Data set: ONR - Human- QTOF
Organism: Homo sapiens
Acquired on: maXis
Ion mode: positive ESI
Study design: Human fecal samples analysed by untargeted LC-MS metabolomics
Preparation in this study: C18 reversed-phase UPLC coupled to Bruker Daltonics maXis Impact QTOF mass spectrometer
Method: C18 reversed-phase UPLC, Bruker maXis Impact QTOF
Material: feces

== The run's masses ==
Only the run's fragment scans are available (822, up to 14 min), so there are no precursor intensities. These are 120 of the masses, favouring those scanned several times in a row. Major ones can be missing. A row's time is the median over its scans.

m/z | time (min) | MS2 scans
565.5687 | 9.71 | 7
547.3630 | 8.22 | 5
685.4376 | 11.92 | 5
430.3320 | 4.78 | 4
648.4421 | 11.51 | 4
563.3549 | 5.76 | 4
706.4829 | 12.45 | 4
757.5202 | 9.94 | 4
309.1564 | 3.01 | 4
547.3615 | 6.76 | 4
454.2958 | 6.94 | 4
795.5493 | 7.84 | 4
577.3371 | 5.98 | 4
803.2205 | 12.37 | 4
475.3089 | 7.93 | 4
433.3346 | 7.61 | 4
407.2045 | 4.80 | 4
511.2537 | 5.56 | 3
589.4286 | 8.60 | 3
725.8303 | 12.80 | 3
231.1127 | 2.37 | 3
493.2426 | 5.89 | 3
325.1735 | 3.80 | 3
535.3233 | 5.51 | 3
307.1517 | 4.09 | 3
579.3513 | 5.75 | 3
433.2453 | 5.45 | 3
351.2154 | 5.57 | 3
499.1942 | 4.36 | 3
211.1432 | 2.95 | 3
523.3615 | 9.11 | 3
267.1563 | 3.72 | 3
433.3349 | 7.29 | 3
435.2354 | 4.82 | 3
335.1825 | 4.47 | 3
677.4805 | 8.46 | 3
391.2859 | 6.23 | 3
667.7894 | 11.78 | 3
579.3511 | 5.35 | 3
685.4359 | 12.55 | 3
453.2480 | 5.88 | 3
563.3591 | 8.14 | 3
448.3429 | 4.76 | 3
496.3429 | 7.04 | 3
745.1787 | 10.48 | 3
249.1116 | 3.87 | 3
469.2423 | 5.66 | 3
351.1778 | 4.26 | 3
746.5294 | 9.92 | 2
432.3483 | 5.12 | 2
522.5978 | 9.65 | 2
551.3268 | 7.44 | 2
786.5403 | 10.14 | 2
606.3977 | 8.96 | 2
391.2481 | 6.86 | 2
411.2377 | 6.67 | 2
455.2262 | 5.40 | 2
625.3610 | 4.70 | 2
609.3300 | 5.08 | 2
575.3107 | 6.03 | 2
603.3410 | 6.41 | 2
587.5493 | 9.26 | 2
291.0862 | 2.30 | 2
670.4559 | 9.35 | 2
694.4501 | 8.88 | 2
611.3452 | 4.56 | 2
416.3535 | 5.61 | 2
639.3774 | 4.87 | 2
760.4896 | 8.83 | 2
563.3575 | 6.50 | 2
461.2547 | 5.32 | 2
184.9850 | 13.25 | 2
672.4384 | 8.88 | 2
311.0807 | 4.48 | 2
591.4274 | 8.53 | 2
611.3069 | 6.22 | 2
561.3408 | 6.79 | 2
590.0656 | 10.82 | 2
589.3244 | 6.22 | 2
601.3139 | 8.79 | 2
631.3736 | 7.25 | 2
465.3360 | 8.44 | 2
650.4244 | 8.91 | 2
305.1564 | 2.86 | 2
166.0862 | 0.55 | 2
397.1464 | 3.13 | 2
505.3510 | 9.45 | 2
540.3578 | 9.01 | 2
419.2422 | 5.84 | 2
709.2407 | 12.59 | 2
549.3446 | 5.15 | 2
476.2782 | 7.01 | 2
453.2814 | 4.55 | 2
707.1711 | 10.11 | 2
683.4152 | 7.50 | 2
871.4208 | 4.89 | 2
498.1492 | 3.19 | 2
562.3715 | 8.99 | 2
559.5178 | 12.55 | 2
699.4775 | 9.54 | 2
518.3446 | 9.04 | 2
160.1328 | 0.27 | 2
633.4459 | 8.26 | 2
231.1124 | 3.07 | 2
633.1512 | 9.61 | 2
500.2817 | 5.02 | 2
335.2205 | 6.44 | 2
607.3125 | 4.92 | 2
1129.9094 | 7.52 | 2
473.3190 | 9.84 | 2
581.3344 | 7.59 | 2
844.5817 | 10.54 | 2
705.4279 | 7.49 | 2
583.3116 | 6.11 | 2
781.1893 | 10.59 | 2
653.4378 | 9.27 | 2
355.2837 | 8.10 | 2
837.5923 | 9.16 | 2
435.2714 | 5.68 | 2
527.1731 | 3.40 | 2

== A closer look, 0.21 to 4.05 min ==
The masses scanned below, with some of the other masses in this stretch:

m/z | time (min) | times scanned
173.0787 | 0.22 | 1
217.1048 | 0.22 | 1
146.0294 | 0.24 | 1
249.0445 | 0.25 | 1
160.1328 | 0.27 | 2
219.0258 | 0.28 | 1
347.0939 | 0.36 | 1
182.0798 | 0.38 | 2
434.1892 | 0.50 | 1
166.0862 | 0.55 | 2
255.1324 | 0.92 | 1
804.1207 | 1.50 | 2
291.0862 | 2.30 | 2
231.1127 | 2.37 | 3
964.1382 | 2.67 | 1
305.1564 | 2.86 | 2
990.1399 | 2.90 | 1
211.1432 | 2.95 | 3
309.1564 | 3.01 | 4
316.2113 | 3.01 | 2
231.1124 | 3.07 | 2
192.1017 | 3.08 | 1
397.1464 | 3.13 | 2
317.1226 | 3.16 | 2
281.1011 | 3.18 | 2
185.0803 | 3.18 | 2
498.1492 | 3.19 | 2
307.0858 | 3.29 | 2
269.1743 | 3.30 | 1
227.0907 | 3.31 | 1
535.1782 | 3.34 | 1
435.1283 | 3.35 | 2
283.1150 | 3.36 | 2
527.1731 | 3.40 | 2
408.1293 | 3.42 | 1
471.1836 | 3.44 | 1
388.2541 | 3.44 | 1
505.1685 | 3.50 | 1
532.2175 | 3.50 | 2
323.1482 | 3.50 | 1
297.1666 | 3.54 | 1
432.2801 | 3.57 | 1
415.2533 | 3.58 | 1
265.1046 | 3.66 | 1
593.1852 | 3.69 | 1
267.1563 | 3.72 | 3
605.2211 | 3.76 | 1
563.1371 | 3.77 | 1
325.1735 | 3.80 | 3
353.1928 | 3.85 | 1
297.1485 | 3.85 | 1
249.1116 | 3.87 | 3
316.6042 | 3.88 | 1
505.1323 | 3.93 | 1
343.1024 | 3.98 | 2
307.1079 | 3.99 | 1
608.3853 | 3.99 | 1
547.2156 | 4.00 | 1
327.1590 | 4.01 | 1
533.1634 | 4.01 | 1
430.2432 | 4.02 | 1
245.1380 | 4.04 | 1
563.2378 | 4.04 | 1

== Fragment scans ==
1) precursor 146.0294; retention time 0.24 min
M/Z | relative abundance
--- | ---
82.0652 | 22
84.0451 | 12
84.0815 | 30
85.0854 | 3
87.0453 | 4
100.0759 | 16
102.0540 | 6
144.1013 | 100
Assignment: Low-mass fragments fit 84.0451 C4H6NO+.

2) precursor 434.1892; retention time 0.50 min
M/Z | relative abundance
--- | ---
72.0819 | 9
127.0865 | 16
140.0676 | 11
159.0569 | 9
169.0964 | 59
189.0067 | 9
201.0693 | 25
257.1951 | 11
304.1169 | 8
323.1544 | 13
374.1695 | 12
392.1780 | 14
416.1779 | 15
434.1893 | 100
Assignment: Likely formula C17H31N5O4S2 ([M+H]+, ion C17H32N5O4S2+). This scan alone may not settle the call. (p = 0.80).
Peak assignments:
72.0819 C4H10N+
127.0865 C6H11N2O+
159.0569 C9H7N2O+
189.0067 C4H5N4O3S+
304.1169 C12H22N3O2S2+
323.1544 C15H23N4O2S+
374.1695 C15H28N5O2S2+
392.1780 C15H30N5O3S2+
416.1779 C17H30N5O3S2+
434.1893 C17H32N5O4S2+ precursor

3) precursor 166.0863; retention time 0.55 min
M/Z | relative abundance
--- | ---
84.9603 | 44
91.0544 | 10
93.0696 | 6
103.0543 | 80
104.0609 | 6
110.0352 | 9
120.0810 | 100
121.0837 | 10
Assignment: [M+H]+ of C9H11NO2, probably Phenylalanine, NC(Cc1ccccc1)C(=O)O. (p = 0.88).
Candidates for C9H11NO2 [M+H]+, with the chance of each:
Phenylalanine, NC(Cc1ccccc1)C(=O)O: 0.88
not listed: 0.12
Peak assignments:
91.0544 C7H7+ benzyl/tropylium
93.0696 C7H9+ (*Cc1ccccc1)
103.0543 C8H7+
120.0810 C8H10N+ phenylalanine immonium

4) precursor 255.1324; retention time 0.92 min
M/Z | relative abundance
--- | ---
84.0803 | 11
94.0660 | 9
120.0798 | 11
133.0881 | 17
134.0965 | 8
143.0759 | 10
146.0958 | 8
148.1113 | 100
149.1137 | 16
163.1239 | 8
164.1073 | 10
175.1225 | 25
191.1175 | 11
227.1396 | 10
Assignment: Likely formula C12H18N2O4 ([M+H]+, ion C12H19N2O4+). (p = 0.88).
Peak assignments:
84.0803 C5H10N+
94.0660 C6H8N+
120.0798 C8H10N+
134.0965 C9H12N+
146.0958 C10H12N+
148.1113 C10H14N+
163.1239 C10H15N2+
164.1073 C10H14NO+
175.1225 C11H15N2+
191.1175 C11H15N2O+
227.1396 C11H19N2O3+

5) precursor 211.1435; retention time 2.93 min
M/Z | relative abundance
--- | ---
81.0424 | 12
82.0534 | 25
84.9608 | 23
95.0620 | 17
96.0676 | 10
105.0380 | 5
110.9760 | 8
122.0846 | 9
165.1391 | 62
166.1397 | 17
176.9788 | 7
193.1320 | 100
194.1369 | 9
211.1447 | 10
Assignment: Precursor loses H2O to 193.1320, CH2O2 to 165.1391. Low-mass fragments fit 165.1391 C10H17N2+.

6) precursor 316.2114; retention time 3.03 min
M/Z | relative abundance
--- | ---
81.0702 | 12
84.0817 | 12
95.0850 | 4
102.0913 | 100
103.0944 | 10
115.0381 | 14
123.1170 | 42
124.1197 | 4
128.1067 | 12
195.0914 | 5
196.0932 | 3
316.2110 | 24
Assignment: Likely formula C16H29NO5 ([M+H]+, ion C16H30NO5+). (p = 0.89). Class: Fatty Acyls.
Candidates for C16H29NO5 [M+H]+, with the chance of each:
COC(=O)CCC(=O)OCCN1C(C)(C)CC(O)CC1(C)C: 0.11
CC1(C)CC(OC(=O)CCCC(=O)O)CC(C)(C)N1CCO (in silico): 0.03
COC(=O)CCC(=O)OC1CC(C)(C)N(CCO)C(C)(C)C1 (in silico): 0.03
not listed: 0.83
Peak assignments:
81.0702 C6H9+
84.0817 C5H10N+
102.0913 C5H12NO+
115.0381 C5H7O3+
123.1170 C9H15+
128.1067 C7H14NO+
316.2110 C16H30NO5+ precursor

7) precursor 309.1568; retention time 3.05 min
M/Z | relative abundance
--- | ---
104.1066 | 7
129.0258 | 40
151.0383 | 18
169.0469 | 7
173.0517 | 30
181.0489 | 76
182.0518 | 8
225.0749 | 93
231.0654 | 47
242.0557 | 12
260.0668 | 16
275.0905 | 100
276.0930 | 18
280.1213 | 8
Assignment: Low-mass fragments fit 104.1066 C5H14NO+.

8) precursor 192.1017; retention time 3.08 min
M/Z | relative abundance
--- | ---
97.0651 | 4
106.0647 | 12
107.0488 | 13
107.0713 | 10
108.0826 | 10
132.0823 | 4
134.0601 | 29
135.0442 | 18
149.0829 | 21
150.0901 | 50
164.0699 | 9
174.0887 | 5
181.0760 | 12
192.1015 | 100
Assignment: The ion is C11H14NO2+. (p = 1.00). Class: Pyridines and derivatives.
Peak assignments:
97.0651 C6H9O+
106.0647 C7H8N+
107.0488 C7H7O+
108.0826 C7H10N+
132.0823 C9H10N+
134.0601 C8H8NO+
135.0442 C8H7O2+
164.0699 C9H10NO2+
192.1015 C11H14NO2+ precursor

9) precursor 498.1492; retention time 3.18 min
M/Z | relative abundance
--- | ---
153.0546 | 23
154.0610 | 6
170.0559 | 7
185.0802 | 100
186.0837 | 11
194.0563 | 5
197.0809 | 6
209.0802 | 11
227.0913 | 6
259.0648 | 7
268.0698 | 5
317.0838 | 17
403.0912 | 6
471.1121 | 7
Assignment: No confident match or formula.

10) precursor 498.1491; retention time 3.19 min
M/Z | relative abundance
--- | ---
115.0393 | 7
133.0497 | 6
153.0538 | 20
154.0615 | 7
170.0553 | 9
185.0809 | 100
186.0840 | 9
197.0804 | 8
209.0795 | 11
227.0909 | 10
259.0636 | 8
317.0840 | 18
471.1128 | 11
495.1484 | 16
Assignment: Low-mass fragments fit 170.0553 C6H8N3O3+, 115.0393 C5H7O3+. Candidate ion formulas, none certain: C19H24N5O11+ 0.08.

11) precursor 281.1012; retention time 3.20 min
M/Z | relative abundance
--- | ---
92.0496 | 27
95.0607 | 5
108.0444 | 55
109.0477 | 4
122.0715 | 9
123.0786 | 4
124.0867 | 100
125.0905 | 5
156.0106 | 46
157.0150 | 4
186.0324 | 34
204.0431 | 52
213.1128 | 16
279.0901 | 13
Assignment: Tentative composition C14H17O6+. This scan alone may not settle the call. Some main peaks are unassigned, so the spectrum may be mixed.

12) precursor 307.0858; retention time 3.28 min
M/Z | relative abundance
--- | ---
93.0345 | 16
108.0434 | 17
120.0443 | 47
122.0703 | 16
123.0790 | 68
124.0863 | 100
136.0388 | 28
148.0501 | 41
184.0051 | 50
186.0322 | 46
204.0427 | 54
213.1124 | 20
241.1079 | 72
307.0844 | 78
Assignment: [M+H]+ of C13H14N4O3S, probably Cc1cc(C)nc(NS(=O)(=O)c2ccc(NC=O)cc2)n1. (p = 0.72). Class: Benzene and substituted derivatives.
Candidates for C13H14N4O3S [M+H]+, with the chance of each:
Cc1cc(C)nc(NS(=O)(=O)c2ccc(NC=O)cc2)n1: 0.72
not listed: 0.28
Peak assignments:
93.0345 C6H5O+
120.0443 C7H6NO+ (*c1ccc(NC=O)cc1)
122.0703 C6H8N3+ (*Nc1nc(C)cc(C)n1)
124.0863 C6H10N3+ (*Nc1nc(C)cc(C)n1)
136.0388 C7H6NO2+
148.0501 C7H6N3O+
213.1124 C12H13N4+
241.1079 C13H13N4O+
307.0844 C13H15N4O3S+ precursor

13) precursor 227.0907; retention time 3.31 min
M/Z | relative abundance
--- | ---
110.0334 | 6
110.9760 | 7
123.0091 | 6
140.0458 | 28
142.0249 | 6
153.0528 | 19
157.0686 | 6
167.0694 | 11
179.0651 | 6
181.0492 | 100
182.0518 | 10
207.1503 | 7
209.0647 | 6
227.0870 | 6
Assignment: Likely formula C11H14O5 ([M+H]+, ion C11H15O5+). This scan alone may not settle the call. (p = 0.86).
Candidates for C11H14O5 [M+H]+, with the chance of each:
COc1cc(C(=O)CCO)cc(OC)c1O: 0.40
3-hydroxy-1-(3-hydroxy-4,5-dimethoxyphenyl)propan-1-one, COc1cc(C(=O)CCO)cc(O)c1OC: 0.03
not listed: 0.57
Peak assignments:
167.0694 C9H11O3+
181.0492 C9H9O4+

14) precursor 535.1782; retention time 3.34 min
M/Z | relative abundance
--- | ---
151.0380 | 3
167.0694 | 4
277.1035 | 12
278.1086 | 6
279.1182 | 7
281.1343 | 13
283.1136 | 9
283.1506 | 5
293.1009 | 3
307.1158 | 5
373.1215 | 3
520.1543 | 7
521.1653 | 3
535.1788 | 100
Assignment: Precursor loses C6H10O5 to 373.1215. Candidate ion formulas, none certain: C33H27O7+ 0.15.

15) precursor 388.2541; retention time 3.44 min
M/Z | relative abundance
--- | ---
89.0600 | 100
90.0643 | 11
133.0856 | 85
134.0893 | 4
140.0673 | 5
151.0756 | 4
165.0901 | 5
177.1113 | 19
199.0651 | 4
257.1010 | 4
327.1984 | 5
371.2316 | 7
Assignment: [M+NH4]+ of C16H34O9, probably Octaethylene glycol, OCCOCCOCCOCCOCCOCCOCCOCCO. (p = 0.87). Class: Organooxygen compounds.
Candidates for C16H34O9 [M+NH4]+, with the chance of each:
Octaethylene glycol, OCCOCCOCCOCCOCCOCCOCCOCCO: 0.87
not listed: 0.13
Peak assignments:
89.0600 C4H9O2+ (*CCOCCO)
133.0856 C6H13O3+ (*CCOCCOCCO)
151.0756 C9H11O2+
165.0901 C10H13O2+
177.1113 C8H17O4+ (*CCOCCOCCOCCO)
371.2316 C16H35O9+

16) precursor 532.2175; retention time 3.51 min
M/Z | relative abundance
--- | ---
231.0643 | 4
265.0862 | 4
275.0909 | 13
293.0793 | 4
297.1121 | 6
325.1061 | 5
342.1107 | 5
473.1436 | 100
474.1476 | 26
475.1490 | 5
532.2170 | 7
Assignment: Precursor loses C3H9N to 473.1436. Candidate ion formulas, none certain: C20H39NO13P+ 0.10.

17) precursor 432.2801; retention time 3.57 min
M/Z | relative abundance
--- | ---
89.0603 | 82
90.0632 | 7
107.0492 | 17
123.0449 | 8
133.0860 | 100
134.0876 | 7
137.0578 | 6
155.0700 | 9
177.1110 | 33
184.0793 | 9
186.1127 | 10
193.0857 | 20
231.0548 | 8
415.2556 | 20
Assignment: [M+NH4]+ of C18H38O10, probably Nonaethylene glycol, OCCOCCOCCOCCOCCOCCOCCOCCOCCO. (p = 0.83). Class: Organooxygen compounds.
Candidates for C18H38O10 [M+NH4]+, with the chance of each:
Nonaethylene glycol, OCCOCCOCCOCCOCCOCCOCCOCCOCCO: 0.83
not listed: 0.17
Peak assignments:
89.0603 C4H9O2+ (*CCOCCO)
107.0492 C7H7O+
123.0449 C7H7O2+
133.0860 C6H13O3+ (*CCOCCOCCO)
155.0700 C8H11O3+
177.1110 C8H17O4+ (*CCOCCOCCOCCO)
186.1127 C9H16NO3+
193.0857 C11H13O3+
415.2556 C18H39O10+

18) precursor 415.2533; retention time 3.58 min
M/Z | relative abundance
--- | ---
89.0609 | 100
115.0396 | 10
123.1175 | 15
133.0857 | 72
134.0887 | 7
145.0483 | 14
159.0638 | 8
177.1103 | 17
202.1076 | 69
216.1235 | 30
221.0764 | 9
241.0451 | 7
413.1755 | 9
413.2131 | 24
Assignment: Appears at about the same time as scan 17, and together they fit one molecule, C18H38O10, as [M+NH4]+ there and [M+H]+ here. [M+H]+ of C18H38O10; best candidate, uncertain: Nonaethylene glycol, OCCOCCOCCOCCOCCOCCOCCOCCOCCO. (p = 0.66).
Candidates for C18H38O10 [M+H]+, with the chance of each:
Nonaethylene glycol, OCCOCCOCCOCCOCCOCCOCCOCCOCCO: 0.66
not listed: 0.34
Peak assignments:
89.0609 C4H9O2+
115.0396 C5H7O3+
123.1175 C9H15+
133.0857 C6H13O3+

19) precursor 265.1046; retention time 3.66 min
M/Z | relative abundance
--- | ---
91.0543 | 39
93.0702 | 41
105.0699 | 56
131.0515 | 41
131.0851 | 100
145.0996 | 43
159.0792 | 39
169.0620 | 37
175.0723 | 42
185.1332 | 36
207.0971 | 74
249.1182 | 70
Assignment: Likely formula C12H18O5 ([M+Na]+, ion C12H18NaO5+). This ion alone may not settle the call. (p = 0.84).
Peak assignments:
91.0543 C7H7+
93.0702 C7H9+
105.0699 C8H9+
131.0851 C10H11+
159.0792 C9H12NaO+
175.0723 C9H12NaO2+

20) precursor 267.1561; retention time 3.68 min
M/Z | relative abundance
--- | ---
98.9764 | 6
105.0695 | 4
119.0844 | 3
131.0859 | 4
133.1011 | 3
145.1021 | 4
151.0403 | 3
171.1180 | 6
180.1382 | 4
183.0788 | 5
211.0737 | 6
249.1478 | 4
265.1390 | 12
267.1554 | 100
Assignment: No annotation.

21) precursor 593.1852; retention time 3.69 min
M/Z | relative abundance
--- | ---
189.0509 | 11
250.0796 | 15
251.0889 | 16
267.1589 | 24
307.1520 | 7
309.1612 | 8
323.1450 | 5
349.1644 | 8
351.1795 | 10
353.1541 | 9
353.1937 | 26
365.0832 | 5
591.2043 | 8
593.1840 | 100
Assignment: Likely formula C26H34O14 ([M+Na]+, ion C26H34NaO14+). This scan alone may not settle the call. (p = 0.90).
Candidates for C26H34O14 [M+Na]+, with the chance of each:
COc1cc(C(=O)OCC2OC(Oc3c(OC)cc(CC(O)CO)cc3OC)C(O)C(O)C2O)cc(OC)c1O (in silico): 0.18
not listed: 0.82
Peak assignments:
189.0509 C9H10NaO3+
251.0889 C11H16NaO5+
365.0832 C15H18NaO9+
593.1840 C26H34NaO14+ precursor

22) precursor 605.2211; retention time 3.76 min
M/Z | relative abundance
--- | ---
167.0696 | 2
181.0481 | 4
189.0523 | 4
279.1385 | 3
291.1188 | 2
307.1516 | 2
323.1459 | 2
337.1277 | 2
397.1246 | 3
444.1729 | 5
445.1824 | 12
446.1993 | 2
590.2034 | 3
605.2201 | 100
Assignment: Tentative composition C28H38NaO13+. (p = 0.56).
Peak assignments:
181.0481 C7H10NaO4+
189.0523 C9H10NaO3+
397.1246 C20H22NaO7+
445.1824 C22H30NaO8+
605.2201 C28H38NaO13+ precursor

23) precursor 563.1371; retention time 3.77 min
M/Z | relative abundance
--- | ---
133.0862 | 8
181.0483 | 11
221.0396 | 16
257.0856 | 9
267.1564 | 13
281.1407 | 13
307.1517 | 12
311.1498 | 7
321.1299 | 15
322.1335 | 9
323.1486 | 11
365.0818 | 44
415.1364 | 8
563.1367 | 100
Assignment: [M+Na]+ of C24H28O14; a weak lead is COc1cc(C(=O)OCC2OC(Oc3c(OC)cc(C(=O)O)cc3OC)C(O)C(O)C2O)cc(OC)c1O or something close to it. This scan alone may not settle the call. (p = 0.50).
Candidates for C24H28O14 [M+Na]+, with the chance of each:
COc1cc(C(=O)OCC2OC(Oc3c(OC)cc(C(=O)O)cc3OC)C(O)C(O)C2O)cc(OC)c1O: 0.27
COc1cc(C(=O)OCC2OC(OC(=O)c3cc(OC)c(O)c(OC)c3)C(O)C(O)C2O)cc(OC)c1O: 0.12
not listed: 0.61
Peak assignments:
133.0862 C6H13O3+
257.0856 C8H17O9+
281.1407 C15H21O5+
321.1299 C15H22NaO6+
563.1367 C24H28NaO14+ precursor

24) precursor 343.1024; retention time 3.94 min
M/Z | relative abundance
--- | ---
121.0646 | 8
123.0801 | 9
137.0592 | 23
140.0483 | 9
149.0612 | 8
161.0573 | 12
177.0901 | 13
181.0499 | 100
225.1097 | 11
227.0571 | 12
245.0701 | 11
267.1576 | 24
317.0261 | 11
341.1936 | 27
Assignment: Tentative composition C15H19O9+. This scan alone may not settle the call. (p = 0.79).
Peak assignments:
121.0646 C8H9O+
123.0801 C8H11O+
137.0592 C8H9O2+
149.0612 C9H9O2+
177.0901 C11H13O2+
181.0499 C9H9O4+
227.0571 C10H11O6+

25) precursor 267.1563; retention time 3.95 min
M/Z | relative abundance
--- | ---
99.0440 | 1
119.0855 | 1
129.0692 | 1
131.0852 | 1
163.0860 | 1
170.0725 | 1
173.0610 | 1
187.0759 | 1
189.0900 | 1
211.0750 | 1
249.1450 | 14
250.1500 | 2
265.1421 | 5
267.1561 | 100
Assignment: [M+Na]+ of C13H24O4; a weak lead is Brassylic acid, O=C(O)CCCCCCCCCCCC(=O)O or something close to it. This scan alone may not settle the call. (p = 0.50).
Candidates for C13H24O4 [M+Na]+, with the chance of each:
Brassylic acid, O=C(O)CCCCCCCCCCCC(=O)O: 0.33
7-Megastigmene-3,5,6,9-tetraol, CC(O)C=CC1(O)C(C)(C)CC(O)CC1(C)O: 0.03
not listed: 0.64
Peak assignments:
99.0440 C5H7O2+
119.0855 C9H11+
131.0852 C10H11+
249.1450 C13H22NaO3+
267.1561 C13H24NaO4+ precursor

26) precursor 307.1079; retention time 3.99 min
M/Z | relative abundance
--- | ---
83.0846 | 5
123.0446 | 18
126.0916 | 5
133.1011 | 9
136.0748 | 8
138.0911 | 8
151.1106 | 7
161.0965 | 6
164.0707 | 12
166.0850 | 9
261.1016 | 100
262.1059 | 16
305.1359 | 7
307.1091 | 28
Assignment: Likely formula C18H14N2O3 ([M+H]+, ion C18H15N2O3+). (p = 0.81).
Peak assignments:
123.0446 C7H7O2+
136.0748 C8H10NO+
164.0707 C9H10NO2+
261.1016 C17H13N2O+
307.1091 C18H15N2O3+ precursor

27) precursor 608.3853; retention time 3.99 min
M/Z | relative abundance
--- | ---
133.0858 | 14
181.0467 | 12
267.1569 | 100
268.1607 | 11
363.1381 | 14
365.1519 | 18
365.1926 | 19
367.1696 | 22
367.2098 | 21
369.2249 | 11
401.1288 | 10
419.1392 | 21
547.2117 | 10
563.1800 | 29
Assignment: Tentative composition C26H58NO14+. This ion alone may not settle the call.

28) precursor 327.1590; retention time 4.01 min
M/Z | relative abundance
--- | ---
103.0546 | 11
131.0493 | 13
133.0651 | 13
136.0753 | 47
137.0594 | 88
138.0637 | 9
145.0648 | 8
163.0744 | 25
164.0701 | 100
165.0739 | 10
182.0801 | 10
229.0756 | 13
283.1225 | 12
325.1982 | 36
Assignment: The ion is C20H23O4+. Some main peaks are unassigned, so the spectrum may be mixed.

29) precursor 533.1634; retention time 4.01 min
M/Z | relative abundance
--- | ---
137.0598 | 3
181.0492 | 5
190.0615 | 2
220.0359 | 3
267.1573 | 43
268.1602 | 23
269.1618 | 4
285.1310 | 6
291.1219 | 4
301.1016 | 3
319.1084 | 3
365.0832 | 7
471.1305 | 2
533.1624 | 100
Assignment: Likely formula C24H30O12 ([M+Na]+, ion C24H30NaO12+). (p = 0.77).
Peak assignments:
137.0598 C8H9O2+
285.1310 C12H22NaO6+
365.0832 C15H18NaO9+
533.1624 C24H30NaO12+ precursor

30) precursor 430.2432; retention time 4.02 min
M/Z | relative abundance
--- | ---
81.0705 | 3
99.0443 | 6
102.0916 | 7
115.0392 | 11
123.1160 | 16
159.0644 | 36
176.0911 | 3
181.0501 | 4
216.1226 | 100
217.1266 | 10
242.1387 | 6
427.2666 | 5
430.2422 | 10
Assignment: [M+H]+ of C21H35NO8, probably COC(=O)CCC(=O)OCCN1C(C)(C)CC(OC(=O)CCC(=O)OC)CC1(C)C. (p = 0.77).
Candidates for C21H35NO8 [M+H]+, with the chance of each:
COC(=O)CCC(=O)OCCN1C(C)(C)CC(OC(=O)CCC(=O)OC)CC1(C)C: 0.77
not listed: 0.23
Peak assignments:
99.0443 C5H7O2+
102.0916 C5H12NO+
115.0392 C5H7O3+ (*C(=O)CCC(=O)OC)
123.1160 C9H15+
159.0644 C7H11O4+ (*CCOC(=O)CCC(=O)OC)
181.0501 C9H9O4+
216.1226 C10H18NO4+
242.1387 C12H20NO4+
430.2422 C21H36NO8+ precursor

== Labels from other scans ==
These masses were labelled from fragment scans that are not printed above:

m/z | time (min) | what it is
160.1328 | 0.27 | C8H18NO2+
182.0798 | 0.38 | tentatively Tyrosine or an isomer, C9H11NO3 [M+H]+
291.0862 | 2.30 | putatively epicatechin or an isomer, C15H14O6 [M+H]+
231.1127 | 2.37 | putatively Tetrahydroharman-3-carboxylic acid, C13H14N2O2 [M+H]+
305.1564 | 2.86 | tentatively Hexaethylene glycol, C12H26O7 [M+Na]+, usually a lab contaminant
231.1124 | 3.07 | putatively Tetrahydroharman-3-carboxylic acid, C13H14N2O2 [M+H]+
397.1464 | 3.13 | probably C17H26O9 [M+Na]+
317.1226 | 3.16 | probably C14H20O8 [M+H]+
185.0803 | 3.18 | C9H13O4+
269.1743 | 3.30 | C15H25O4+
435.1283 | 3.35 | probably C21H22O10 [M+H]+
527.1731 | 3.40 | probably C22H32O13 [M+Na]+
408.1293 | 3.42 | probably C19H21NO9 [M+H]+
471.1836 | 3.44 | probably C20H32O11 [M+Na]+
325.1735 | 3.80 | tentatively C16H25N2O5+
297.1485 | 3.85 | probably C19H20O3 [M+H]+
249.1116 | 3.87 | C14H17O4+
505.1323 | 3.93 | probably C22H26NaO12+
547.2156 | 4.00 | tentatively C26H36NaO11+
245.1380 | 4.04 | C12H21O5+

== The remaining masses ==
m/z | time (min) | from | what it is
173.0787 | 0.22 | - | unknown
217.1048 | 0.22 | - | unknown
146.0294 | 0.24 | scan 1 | unknown
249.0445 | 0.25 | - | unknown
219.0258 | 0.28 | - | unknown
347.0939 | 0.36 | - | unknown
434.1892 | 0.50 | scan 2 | probably C17H31N5O4S2 [M+H]+
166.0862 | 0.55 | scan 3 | likely Phenylalanine, C9H11NO2 [M+H]+
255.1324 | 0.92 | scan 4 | probably C12H18N2O4 [M+H]+
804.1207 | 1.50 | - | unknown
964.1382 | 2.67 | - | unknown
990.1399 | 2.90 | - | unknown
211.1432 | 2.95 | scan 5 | unknown
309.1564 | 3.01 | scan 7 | unknown
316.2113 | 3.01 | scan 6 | probably C16H29NO5 [M+H]+
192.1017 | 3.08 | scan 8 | C11H14NO2+
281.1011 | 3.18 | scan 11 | tentatively C14H17O6+ (the spectrum may be mixed)
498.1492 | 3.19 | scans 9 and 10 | unknown
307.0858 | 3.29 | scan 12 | likely Cc1cc(C)nc(NS(=O)(=O)c2ccc(NC=O)cc2)n1, C13H14N4O3S [M+H]+
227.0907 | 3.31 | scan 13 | probably C11H14O5 [M+H]+
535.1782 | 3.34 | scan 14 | unknown
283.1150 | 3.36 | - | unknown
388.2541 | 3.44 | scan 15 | likely Octaethylene glycol, C16H34O9 [M+NH4]+, usually a lab contaminant
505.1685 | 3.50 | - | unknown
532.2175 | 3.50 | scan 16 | unknown
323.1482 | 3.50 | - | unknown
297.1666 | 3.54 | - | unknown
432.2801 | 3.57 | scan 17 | likely Nonaethylene glycol, C18H38O10 [M+NH4]+, usually a lab contaminant
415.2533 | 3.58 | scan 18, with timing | probably [M+H]+ of the molecule that gives 432.2801 (likely Nonaethylene glycol), usually a lab contaminant
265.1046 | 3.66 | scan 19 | probably C12H18O5 [M+Na]+
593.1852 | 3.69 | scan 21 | probably C26H34O14 [M+Na]+
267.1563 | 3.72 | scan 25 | tentatively Brassylic acid or an isomer, C13H24O4 [M+Na]+, usually a lab contaminant
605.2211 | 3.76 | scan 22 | tentatively C28H38NaO13+
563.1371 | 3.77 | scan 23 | tentatively COc1cc(C(=O)OCC2OC(Oc3c(OC)cc(C(=O)O)cc3OC)C(O)C(O)C2O)cc(OC)c1O or an isomer, C24H28O14 [M+Na]+
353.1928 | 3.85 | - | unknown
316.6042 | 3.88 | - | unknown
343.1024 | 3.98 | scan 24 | tentatively C15H19O9+
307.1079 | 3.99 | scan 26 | probably C18H14N2O3 [M+H]+
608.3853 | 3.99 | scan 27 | tentatively C26H58NO14+
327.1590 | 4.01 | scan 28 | probably C20H23O4+ (the spectrum may be mixed)
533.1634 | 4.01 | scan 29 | probably C24H30O12 [M+Na]+
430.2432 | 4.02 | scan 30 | likely COC(=O)CCC(=O)OCCN1C(C)(C)CC(OC(=O)CCC(=O)OC)CC1(C)C, C21H35NO8 [M+H]+, usually a lab contaminant
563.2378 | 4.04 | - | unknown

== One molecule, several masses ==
- At 3.57 min, 2 masses probably come from one molecule, likely Nonaethylene glycol (C18H38O10), usually a lab contaminant: 432.2801 [M+NH4]+ and 415.2533 [M+H]+.